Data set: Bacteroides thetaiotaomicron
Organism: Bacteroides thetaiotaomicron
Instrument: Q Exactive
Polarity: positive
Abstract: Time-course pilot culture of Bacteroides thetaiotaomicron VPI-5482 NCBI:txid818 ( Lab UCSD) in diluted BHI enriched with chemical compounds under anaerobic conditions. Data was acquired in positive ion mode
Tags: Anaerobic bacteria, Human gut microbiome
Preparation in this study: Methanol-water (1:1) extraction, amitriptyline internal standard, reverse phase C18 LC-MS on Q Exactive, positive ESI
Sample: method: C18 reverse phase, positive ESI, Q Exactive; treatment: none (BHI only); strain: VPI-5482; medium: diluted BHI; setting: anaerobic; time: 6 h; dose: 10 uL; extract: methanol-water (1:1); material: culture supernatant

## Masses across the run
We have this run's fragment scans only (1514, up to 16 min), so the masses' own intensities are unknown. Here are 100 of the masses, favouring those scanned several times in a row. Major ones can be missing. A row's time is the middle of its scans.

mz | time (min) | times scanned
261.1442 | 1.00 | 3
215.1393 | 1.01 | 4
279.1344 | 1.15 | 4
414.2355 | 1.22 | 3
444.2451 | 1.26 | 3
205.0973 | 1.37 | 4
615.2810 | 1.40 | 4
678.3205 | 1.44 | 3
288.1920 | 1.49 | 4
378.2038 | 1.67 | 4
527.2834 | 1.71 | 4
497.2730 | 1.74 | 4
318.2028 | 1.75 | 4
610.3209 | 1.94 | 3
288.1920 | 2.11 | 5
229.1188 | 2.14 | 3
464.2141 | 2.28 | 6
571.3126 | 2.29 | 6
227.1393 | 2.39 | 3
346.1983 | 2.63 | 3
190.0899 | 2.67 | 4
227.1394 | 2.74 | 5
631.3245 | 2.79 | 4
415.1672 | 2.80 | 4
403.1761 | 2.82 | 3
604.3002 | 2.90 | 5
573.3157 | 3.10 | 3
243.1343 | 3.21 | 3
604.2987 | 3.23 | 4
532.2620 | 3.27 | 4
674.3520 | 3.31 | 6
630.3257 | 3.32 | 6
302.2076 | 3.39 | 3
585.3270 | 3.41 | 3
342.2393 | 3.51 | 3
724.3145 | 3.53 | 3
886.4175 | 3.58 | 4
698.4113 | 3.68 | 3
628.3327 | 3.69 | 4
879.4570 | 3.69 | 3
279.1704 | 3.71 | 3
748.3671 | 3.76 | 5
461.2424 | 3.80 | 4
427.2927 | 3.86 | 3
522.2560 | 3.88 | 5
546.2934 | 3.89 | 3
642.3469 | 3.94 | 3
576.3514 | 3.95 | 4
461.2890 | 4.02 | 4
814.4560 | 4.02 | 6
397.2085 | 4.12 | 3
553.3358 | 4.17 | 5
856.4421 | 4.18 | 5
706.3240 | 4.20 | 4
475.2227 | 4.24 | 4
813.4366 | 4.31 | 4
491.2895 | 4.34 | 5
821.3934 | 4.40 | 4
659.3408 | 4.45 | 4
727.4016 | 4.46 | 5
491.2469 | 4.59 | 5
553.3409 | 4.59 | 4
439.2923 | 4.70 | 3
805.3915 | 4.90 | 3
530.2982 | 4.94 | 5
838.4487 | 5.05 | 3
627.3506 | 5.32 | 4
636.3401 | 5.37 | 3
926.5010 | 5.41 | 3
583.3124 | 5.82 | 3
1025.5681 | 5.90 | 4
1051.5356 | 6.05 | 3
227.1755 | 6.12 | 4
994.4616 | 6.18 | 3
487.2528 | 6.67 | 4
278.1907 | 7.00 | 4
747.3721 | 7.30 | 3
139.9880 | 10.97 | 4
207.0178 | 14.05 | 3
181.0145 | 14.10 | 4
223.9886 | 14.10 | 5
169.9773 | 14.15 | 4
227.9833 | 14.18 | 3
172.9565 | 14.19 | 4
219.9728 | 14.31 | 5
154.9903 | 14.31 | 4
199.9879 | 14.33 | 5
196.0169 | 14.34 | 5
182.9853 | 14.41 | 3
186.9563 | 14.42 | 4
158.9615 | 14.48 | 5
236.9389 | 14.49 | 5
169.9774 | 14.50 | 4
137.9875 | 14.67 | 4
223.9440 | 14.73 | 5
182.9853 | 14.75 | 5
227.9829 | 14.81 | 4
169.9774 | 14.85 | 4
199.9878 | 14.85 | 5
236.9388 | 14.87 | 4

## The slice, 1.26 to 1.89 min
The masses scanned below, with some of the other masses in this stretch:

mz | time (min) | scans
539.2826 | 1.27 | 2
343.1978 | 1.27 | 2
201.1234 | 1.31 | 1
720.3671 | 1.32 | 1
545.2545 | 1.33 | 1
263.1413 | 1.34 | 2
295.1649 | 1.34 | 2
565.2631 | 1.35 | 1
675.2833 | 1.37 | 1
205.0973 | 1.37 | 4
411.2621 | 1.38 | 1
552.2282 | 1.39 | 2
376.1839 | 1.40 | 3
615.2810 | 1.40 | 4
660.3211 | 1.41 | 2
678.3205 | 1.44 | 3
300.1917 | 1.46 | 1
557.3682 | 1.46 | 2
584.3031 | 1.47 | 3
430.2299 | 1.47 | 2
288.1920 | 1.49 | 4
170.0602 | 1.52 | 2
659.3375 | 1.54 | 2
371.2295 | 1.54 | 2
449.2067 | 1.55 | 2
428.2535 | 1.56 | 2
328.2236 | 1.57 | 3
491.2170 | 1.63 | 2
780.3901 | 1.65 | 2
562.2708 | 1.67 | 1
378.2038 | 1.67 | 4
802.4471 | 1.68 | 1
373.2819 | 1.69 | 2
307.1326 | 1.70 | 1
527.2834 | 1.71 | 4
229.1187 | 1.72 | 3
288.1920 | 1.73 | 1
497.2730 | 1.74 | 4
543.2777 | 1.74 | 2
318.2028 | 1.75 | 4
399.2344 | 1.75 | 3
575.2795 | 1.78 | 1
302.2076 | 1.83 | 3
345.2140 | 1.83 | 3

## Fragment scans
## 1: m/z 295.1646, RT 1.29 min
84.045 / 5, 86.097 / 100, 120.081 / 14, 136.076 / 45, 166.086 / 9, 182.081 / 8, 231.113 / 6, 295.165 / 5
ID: Level 3: C15H22N2O4 | [M+H]+ | Ile-Tyr or isomer | CCC(C)C(N)C(=O)NC(Cc1ccc(O)cc1)C(=O)O.
Peak assignments:
86.097 C5H12N+
120.081 C8H10N+
136.076 C8H10NO+
182.081 C9H12NO3+
295.165 precursor

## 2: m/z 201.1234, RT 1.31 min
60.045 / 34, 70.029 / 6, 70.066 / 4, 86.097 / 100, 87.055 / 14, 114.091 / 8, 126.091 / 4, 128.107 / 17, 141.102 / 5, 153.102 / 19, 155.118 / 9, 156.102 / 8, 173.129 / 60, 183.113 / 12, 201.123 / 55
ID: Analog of Ser-Ile (CCC(C)C(NC(=O)C(N)CO)C(=O)O); mass difference -18.0106, -H2O. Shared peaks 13, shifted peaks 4. Ion formula C9H17N2O3+. The scaffold is a hypothesis.
Peak assignments:
60.045 C2H6NO+
70.029 C3H4NO+
70.066 C4H8N+
86.097 C5H12N+
87.055 C3H7N2O+
114.091 C6H12NO+ loss of C3H5NO2
126.091 C7H12NO+ loss of C2H5NO2
128.107 C7H14NO+ loss of C2H3NO2
155.118 C8H15N2O+ loss of CH2O2
173.129 C8H17N2O2+ loss of CO
183.113 C9H15N2O2+ loss of H2O
201.123 precursor

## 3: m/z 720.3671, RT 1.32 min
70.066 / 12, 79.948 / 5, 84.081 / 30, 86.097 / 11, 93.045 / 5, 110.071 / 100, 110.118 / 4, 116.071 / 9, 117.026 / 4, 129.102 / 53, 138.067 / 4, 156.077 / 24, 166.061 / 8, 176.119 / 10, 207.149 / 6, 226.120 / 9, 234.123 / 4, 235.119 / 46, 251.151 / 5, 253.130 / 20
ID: Composition C32H50N9O10+; not identified further. Likely class: Polypeptides.
Peak assignments:
70.066 C4H8N+
84.081 C5H10N+
86.097 C5H12N+
93.045 C5H5N2+
110.071 C5H8N3+
116.071 C5H10NO2+
129.102 C6H13N2O+
138.067 C6H8N3O+
156.077 C6H10N3O2+
166.061 C7H8N3O2+
176.119 C10H14N3+
207.149 C12H19N2O+
226.120 C10H16N3O3+
234.123 C12H16N3O2+
235.119 C11H15N4O2+
251.151 C12H19N4O2+
253.130 C11H17N4O3+

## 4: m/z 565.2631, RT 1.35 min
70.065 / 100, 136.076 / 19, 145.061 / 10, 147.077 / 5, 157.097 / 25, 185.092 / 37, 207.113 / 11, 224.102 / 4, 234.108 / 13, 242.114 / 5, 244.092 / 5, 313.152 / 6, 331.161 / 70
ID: Ion C25H37N6O9+, likely [M+H]+ of C25H36N6O9; structure open. Likely class: Polypeptides.
Peak assignments:
70.065 C4H8N+
136.076 C8H10NO+
145.061 C5H9N2O3+
147.077 C5H11N2O3+
157.097 C7H13N2O2+
185.092 C8H13N2O3+
207.113 C11H15N2O2+
234.108 C8H16N3O5+
242.114 C10H16N3O4+
244.092 C9H14N3O5+
313.152 C13H21N4O5+
331.161 C13H23N4O6+
Candidates for C25H36N6O9 [M+H]+, with the chance of each:
CC(N)C(=O)NC(Cc1ccc(O)cc1)C(=O)N1CCCC1C(=O)NC(CO)C(=O)NCC(=O)NC(C)C(=O)O (in silico): 0.17
something else: 0.83

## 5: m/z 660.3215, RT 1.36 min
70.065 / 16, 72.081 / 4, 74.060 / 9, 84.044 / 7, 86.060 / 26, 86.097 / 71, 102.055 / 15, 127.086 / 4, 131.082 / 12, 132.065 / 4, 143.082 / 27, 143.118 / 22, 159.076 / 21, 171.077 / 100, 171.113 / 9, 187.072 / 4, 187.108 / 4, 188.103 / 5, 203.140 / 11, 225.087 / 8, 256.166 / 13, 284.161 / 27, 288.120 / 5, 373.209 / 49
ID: Ion C27H46N7O12+, likely [M+H]+ of C27H45N7O12; structure open.
Peak assignments:
70.065 C4H8N+
72.081 C4H10N+
74.060 C3H8NO+
84.044 C4H6NO+
86.060 C4H8NO+
86.097 C5H12N+
102.055 C4H8NO2+
127.086 C6H11N2O+
131.082 C5H11N2O2+
132.065 C5H10NO3+
143.082 C6H11N2O2+
143.118 C7H15N2O+
159.076 C6H11N2O3+
171.077 C7H11N2O3+
171.113 C8H15N2O2+
187.072 C7H11N2O4+
187.108 C8H15N2O3+
188.103 C7H14N3O3+
203.140 C9H19N2O3+
225.087 C10H13N2O4+
256.166 C12H22N3O3+
284.161 C13H22N3O4+
373.209 C16H29N4O6+

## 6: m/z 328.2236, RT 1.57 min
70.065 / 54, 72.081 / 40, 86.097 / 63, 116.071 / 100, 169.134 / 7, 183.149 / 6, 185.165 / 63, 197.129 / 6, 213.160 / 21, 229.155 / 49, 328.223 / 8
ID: Ion C16H30N3O4+, likely [M+H]+ of C16H29N3O4; structure open.
Peak assignments:
70.065 C4H8N+
72.081 C4H10N+
86.097 C5H12N+
116.071 C5H10NO2+
169.134 C9H17N2O+
183.149 C10H19N2O+
185.165 C10H21N2O+
197.129 C10H17N2O2+
213.160 C11H21N2O2+
229.155 C11H21N2O3+ loss of C5H9NO
328.223 precursor
Candidates for C16H29N3O4 [M+H]+, with the chance of each:
Ile-Val-Pro, CCC(C)C(N)C(=O)NC(C(=O)N1CCCC1C(=O)O)C(C)C: 0.14
Leu-Val-Pro, CC(C)CC(N)C(=O)NC(C(=O)N1CCCC1C(=O)O)C(C)C: 0.06
Val-Ile-Pro, CCC(C)C(NC(=O)C(N)C(C)C)C(=O)N1CCCC1C(=O)O: 0.06
something else: 0.74

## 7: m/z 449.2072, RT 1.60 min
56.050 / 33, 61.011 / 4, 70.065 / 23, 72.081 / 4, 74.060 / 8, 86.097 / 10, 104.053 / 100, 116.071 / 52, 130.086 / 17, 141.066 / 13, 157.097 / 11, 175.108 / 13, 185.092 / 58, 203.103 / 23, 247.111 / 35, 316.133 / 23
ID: [M+H]+ of C18H32N4O7S; a weak lead is CSCCC(NC(=O)C(NC(=O)C(N)C(C)O)C(C)O)C(=O)N1CCCC1C(=O)O or something close to it.
Peak assignments:
56.050 C3H6N+
61.011 C2H5S+
70.065 C4H8N+
72.081 C4H10N+
74.060 C3H8NO+
86.097 C5H12N+
104.053 C4H10NS+
116.071 C5H10NO2+
130.086 C6H12NO2+
141.066 C6H9N2O2+
157.097 C7H13N2O2+
175.108 C7H15N2O3+
185.092 C8H13N2O3+
203.103 C8H15N2O4+
247.111 C10H19N2O3S+
316.133 C13H22N3O4S+

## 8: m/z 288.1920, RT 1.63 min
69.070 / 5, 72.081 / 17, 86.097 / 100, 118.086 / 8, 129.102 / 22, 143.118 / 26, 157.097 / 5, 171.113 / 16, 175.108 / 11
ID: [M+H]+ of C13H25N3O4; a weak lead is Ile-Gly-Val, CCC(C)C(N)C(=O)NCC(=O)NC(C(=O)O)C(C)C or something close to it. Likely class: Polypeptides.
Peak assignments:
69.070 C5H9+
72.081 C4H10N+
86.097 C5H12N+
118.086 C5H12NO2+
129.102 C6H13N2O+
143.118 C7H15N2O+
157.097 C7H13N2O2+
171.113 C8H15N2O2+
175.108 C7H15N2O3+

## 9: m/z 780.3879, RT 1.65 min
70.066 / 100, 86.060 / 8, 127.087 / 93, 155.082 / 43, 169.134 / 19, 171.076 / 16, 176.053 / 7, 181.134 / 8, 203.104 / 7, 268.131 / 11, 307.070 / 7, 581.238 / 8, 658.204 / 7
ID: Best ion formula, uncertain: C34H54N9O12+.
Peak assignments:
70.066 C4H8N+
86.060 C4H8NO+
127.087 C6H11N2O+
155.082 C7H11N2O2+
169.134 C9H17N2O+
171.076 C7H11N2O3+
181.134 C10H17N2O+
203.104 C9H11N6+
268.131 C13H14N7+
307.070 C13H7N8O2+

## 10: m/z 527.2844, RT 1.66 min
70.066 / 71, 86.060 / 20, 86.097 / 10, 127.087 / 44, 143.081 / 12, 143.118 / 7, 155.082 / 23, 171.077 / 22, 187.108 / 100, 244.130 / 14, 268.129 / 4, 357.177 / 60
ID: Ion C23H39N6O8+, likely [M+H]+ of C23H38N6O8; structure open.
Peak assignments:
70.066 C4H8N+
86.060 C4H8NO+
86.097 C5H12N+
127.087 C6H11N2O+
143.081 C6H11N2O2+
143.118 C7H15N2O+
155.082 C7H11N2O2+
171.077 C7H11N2O3+
187.108 C8H15N2O3+
244.130 C10H18N3O4+
268.129 C12H18N3O4+
357.177 C15H25N4O6+

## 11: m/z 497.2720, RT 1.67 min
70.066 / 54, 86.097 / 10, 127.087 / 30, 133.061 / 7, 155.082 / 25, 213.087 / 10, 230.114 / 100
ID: [M+H]+ of C22H36N6O7; a weak lead is CCC(C)C(NC(=O)C1CCCN1C(=O)CN)C(=O)N1CCCC1C(=O)NC(CC(N)=O)C(=O)O or something close to it.
Peak assignments:
70.066 C4H8N+
86.097 C5H12N+
127.087 C6H11N2O+
133.061 C4H9N2O3+
155.082 C7H11N2O2+
213.087 C9H13N2O4+
230.114 C9H16N3O4+
Candidates for C22H36N6O7 [M+H]+, with the chance of each:
CCC(C)C(NC(=O)C1CCCN1C(=O)CN)C(=O)N1CCCC1C(=O)NC(CC(N)=O)C(=O)O: 0.20
CC(C)CC(NC(=O)C1CCCN1C(=O)CN)C(=O)N1CCCC1C(=O)NC(CC(N)=O)C(=O)O (in silico): 0.06
something else: 0.74

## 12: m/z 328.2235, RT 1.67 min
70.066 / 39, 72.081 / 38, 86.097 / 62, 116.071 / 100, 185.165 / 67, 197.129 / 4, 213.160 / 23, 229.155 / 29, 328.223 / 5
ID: Ion C16H30N3O4+, likely [M+H]+ of C16H29N3O4; structure open.
Peak assignments:
70.066 C4H8N+
72.081 C4H10N+
86.097 C5H12N+
116.071 C5H10NO2+
185.165 C10H21N2O+
197.129 C10H17N2O2+
213.160 C11H21N2O2+
229.155 C11H21N2O3+ loss of C5H9NO
328.223 precursor
Candidates for C16H29N3O4 [M+H]+, with the chance of each:
Ile-Val-Pro, CCC(C)C(N)C(=O)NC(C(=O)N1CCCC1C(=O)O)C(C)C: 0.10
Val-Ile-Pro, CCC(C)C(NC(=O)C(N)C(C)C)C(=O)N1CCCC1C(=O)O: 0.08
Leu-Val-Pro, CC(C)CC(N)C(=O)NC(C(=O)N1CCCC1C(=O)O)C(C)C: 0.06
Val-Leu-Pro, CC(C)CC(NC(=O)C(N)C(C)C)C(=O)N1CCCC1C(=O)O: 0.04
something else: 0.72

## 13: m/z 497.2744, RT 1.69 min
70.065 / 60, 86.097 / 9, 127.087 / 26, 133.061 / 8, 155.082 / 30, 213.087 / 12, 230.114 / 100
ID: [M+H]+ of C22H36N6O7; a weak lead is CCC(C)C(NC(=O)C1CCCN1C(=O)CN)C(=O)N1CCCC1C(=O)NC(CC(N)=O)C(=O)O or something close to it.
Peak assignments:
70.065 C4H8N+
86.097 C5H12N+
127.087 C6H11N2O+
133.061 C4H9N2O3+
155.082 C7H11N2O2+
213.087 C9H13N2O4+
230.114 C9H16N3O4+
Candidates for C22H36N6O7 [M+H]+, with the chance of each:
CCC(C)C(NC(=O)C1CCCN1C(=O)CN)C(=O)N1CCCC1C(=O)NC(CC(N)=O)C(=O)O: 0.20
CC(C)CC(NC(=O)C1CCCN1C(=O)CN)C(=O)N1CCCC1C(=O)NC(CC(N)=O)C(=O)O (in silico): 0.06
something else: 0.74

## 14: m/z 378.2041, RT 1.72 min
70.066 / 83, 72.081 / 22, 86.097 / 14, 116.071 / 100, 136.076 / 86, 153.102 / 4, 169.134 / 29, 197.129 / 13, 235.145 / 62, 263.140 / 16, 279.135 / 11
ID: Ion C19H28N3O5+, likely [M+H]+ of C19H27N3O5; structure open.
Peak assignments:
70.066 C4H8N+
72.081 C4H10N+
86.097 C5H12N+
116.071 C5H10NO2+
136.076 C8H10NO+
153.102 C8H13N2O+
169.134 C9H17N2O+
197.129 C10H17N2O2+
235.145 C13H19N2O2+
263.140 C14H19N2O3+
279.135 C14H19N2O4+ loss of C5H9NO
Candidates for C19H27N3O5 [M+H]+, with the chance of each:
Val-Tyr-Pro, CC(C)C(N)C(=O)NC(Cc1ccc(O)cc1)C(=O)N1CCCC1C(=O)O: 0.27
Tyr-Val-Pro, CC(C)C(NC(=O)C(N)Cc1ccc(O)cc1)C(=O)N1CCCC1C(=O)O: 0.20
something else: 0.53

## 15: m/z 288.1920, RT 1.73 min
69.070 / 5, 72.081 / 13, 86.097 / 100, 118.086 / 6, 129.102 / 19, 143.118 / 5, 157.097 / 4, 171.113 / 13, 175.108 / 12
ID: [M+H]+ of C13H25N3O4; a weak lead is Ile-Gly-Val, CCC(C)C(N)C(=O)NCC(=O)NC(C(=O)O)C(C)C or something close to it.
Peak assignments:
69.070 C5H9+
72.081 C4H10N+
86.097 C5H12N+
118.086 C5H12NO2+
129.102 C6H13N2O+
143.118 C7H15N2O+
157.097 C7H13N2O2+
171.113 C8H15N2O2+
175.108 C7H15N2O3+

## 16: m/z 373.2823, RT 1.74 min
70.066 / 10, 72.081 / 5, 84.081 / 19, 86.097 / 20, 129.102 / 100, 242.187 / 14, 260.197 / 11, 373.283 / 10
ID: [M+H]+ of C18H36N4O4; a weak lead is Lys-Ile-Leu, CCC(C)C(NC(=O)C(N)CCCCN)C(=O)NC(CC(C)C)C(=O)O or something close to it.
Peak assignments:
70.066 C4H8N+
72.081 C4H10N+
84.081 C5H10N+
86.097 C5H12N+
129.102 C6H13N2O+
242.187 C12H24N3O2+
260.197 C12H26N3O3+
373.283 precursor

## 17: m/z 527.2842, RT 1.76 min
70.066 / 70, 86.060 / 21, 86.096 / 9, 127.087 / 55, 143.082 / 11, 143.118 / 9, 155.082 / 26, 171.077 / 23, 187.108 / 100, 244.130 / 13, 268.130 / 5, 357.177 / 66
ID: Ion C23H39N6O8+, likely [M+H]+ of C23H38N6O8; structure open.
Peak assignments:
70.066 C4H8N+
86.060 C4H8NO+
86.096 C5H12N+
127.087 C6H11N2O+
143.082 C6H11N2O2+
143.118 C7H15N2O+
155.082 C7H11N2O2+
171.077 C7H11N2O3+
187.108 C8H15N2O3+
244.130 C10H18N3O4+
268.130 C12H18N3O4+
357.177 C15H25N4O6+

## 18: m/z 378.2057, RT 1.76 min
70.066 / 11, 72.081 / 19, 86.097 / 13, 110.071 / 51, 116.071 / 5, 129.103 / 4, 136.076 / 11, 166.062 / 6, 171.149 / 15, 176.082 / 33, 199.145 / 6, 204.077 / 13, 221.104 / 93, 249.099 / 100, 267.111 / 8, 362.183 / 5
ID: Small ions: 171.149 C9H19N2O+, 136.076 C8H10NO+, 110.071 C5H8N3+, 86.097 C5H12N+, 72.081 C4H10N+, 70.066 C4H8N+. Possible markers: 110.071 (histidine immonium).

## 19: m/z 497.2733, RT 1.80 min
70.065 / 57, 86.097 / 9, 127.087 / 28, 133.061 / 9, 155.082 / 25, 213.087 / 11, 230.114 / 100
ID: [M+H]+ of C22H36N6O7; a weak lead is CCC(C)C(NC(=O)C1CCCN1C(=O)CN)C(=O)N1CCCC1C(=O)NC(CC(N)=O)C(=O)O or something close to it. Likely class: Polypeptides.
Peak assignments:
70.065 C4H8N+
86.097 C5H12N+
127.087 C6H11N2O+
133.061 C4H9N2O3+
155.082 C7H11N2O2+
213.087 C9H13N2O4+
230.114 C9H16N3O4+
Candidates for C22H36N6O7 [M+H]+, with the chance of each:
CCC(C)C(NC(=O)C1CCCN1C(=O)CN)C(=O)N1CCCC1C(=O)NC(CC(N)=O)C(=O)O: 0.20
CC(C)CC(NC(=O)C1CCCN1C(=O)CN)C(=O)N1CCCC1C(=O)NC(CC(N)=O)C(=O)O (in silico): 0.06
something else: 0.74

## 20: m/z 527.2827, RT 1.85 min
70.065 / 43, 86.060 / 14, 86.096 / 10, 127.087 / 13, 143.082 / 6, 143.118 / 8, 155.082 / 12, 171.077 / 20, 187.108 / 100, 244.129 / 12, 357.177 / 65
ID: Ion C23H39N6O8+, likely [M+H]+ of C23H38N6O8; structure open.
Peak assignments:
70.065 C4H8N+
86.060 C4H8NO+
86.096 C5H12N+
127.087 C6H11N2O+
143.082 C6H11N2O2+
143.118 C7H15N2O+
155.082 C7H11N2O2+
171.077 C7H11N2O3+
187.108 C8H15N2O3+
244.129 C10H18N3O4+
357.177 C15H25N4O6+

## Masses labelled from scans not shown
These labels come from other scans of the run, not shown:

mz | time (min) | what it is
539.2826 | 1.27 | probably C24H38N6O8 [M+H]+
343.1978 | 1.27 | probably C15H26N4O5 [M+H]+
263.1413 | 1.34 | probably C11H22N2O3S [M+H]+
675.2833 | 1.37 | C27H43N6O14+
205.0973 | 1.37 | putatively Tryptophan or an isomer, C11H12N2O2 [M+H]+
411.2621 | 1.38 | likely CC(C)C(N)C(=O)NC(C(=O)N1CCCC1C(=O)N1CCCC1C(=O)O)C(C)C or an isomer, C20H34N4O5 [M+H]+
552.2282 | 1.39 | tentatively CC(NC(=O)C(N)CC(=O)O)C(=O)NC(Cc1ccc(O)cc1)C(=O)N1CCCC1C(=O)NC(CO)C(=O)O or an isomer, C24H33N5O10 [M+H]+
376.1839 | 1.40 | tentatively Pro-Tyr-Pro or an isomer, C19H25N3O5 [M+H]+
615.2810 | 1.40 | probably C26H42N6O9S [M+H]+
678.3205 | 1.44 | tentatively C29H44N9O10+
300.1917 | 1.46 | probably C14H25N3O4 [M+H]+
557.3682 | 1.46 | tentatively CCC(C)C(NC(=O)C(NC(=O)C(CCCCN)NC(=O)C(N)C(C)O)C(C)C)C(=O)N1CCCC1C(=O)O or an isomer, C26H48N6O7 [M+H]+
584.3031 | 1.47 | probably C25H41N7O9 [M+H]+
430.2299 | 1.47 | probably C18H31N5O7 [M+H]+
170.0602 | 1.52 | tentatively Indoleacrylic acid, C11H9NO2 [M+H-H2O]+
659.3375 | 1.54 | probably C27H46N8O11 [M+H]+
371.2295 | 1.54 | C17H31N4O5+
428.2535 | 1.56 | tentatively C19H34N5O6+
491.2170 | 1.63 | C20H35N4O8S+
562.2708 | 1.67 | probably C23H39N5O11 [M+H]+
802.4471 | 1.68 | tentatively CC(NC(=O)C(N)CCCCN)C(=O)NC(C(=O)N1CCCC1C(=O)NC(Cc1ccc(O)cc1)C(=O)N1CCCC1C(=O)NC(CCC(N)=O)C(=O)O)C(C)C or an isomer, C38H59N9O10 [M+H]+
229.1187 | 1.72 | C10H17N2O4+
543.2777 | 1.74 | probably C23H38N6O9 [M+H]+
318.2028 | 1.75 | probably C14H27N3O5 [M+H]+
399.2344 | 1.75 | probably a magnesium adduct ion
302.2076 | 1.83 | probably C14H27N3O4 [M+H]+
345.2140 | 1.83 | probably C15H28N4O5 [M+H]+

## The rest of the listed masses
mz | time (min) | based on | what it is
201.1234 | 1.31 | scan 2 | C9H17N2O3+
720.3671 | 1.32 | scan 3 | C32H50N9O10+
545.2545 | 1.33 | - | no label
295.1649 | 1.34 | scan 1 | tentatively Ile-Tyr or an isomer, C15H22N2O4 [M+H]+
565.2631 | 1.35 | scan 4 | probably C25H36N6O9 [M+H]+
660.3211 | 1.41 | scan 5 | probably C27H45N7O12 [M+H]+
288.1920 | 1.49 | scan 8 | tentatively Ile-Gly-Val or an isomer, C13H25N3O4 [M+H]+
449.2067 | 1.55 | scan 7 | tentatively CSCCC(NC(=O)C(NC(=O)C(N)C(C)O)C(C)O)C(=O)N1CCCC1C(=O)O or an isomer, C18H32N4O7S [M+H]+
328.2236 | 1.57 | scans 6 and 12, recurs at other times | probably C16H29N3O4 [M+H]+ (perhaps background, or a peak's tail)
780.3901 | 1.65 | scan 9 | tentatively C34H54N9O12+
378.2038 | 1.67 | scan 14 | probably C19H27N3O5 [M+H]+
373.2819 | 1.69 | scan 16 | tentatively Lys-Ile-Leu or an isomer, C18H36N4O4 [M+H]+
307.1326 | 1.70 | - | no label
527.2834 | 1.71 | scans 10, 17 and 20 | probably C23H38N6O8 [M+H]+
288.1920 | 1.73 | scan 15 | tentatively Ile-Gly-Val or an isomer, C13H25N3O4 [M+H]+
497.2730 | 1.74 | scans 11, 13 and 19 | tentatively CCC(C)C(NC(=O)C1CCCN1C(=O)CN)C(=O)N1CCCC1C(=O)NC(CC(N)=O)C(=O)O or an isomer, C22H36N6O7 [M+H]+
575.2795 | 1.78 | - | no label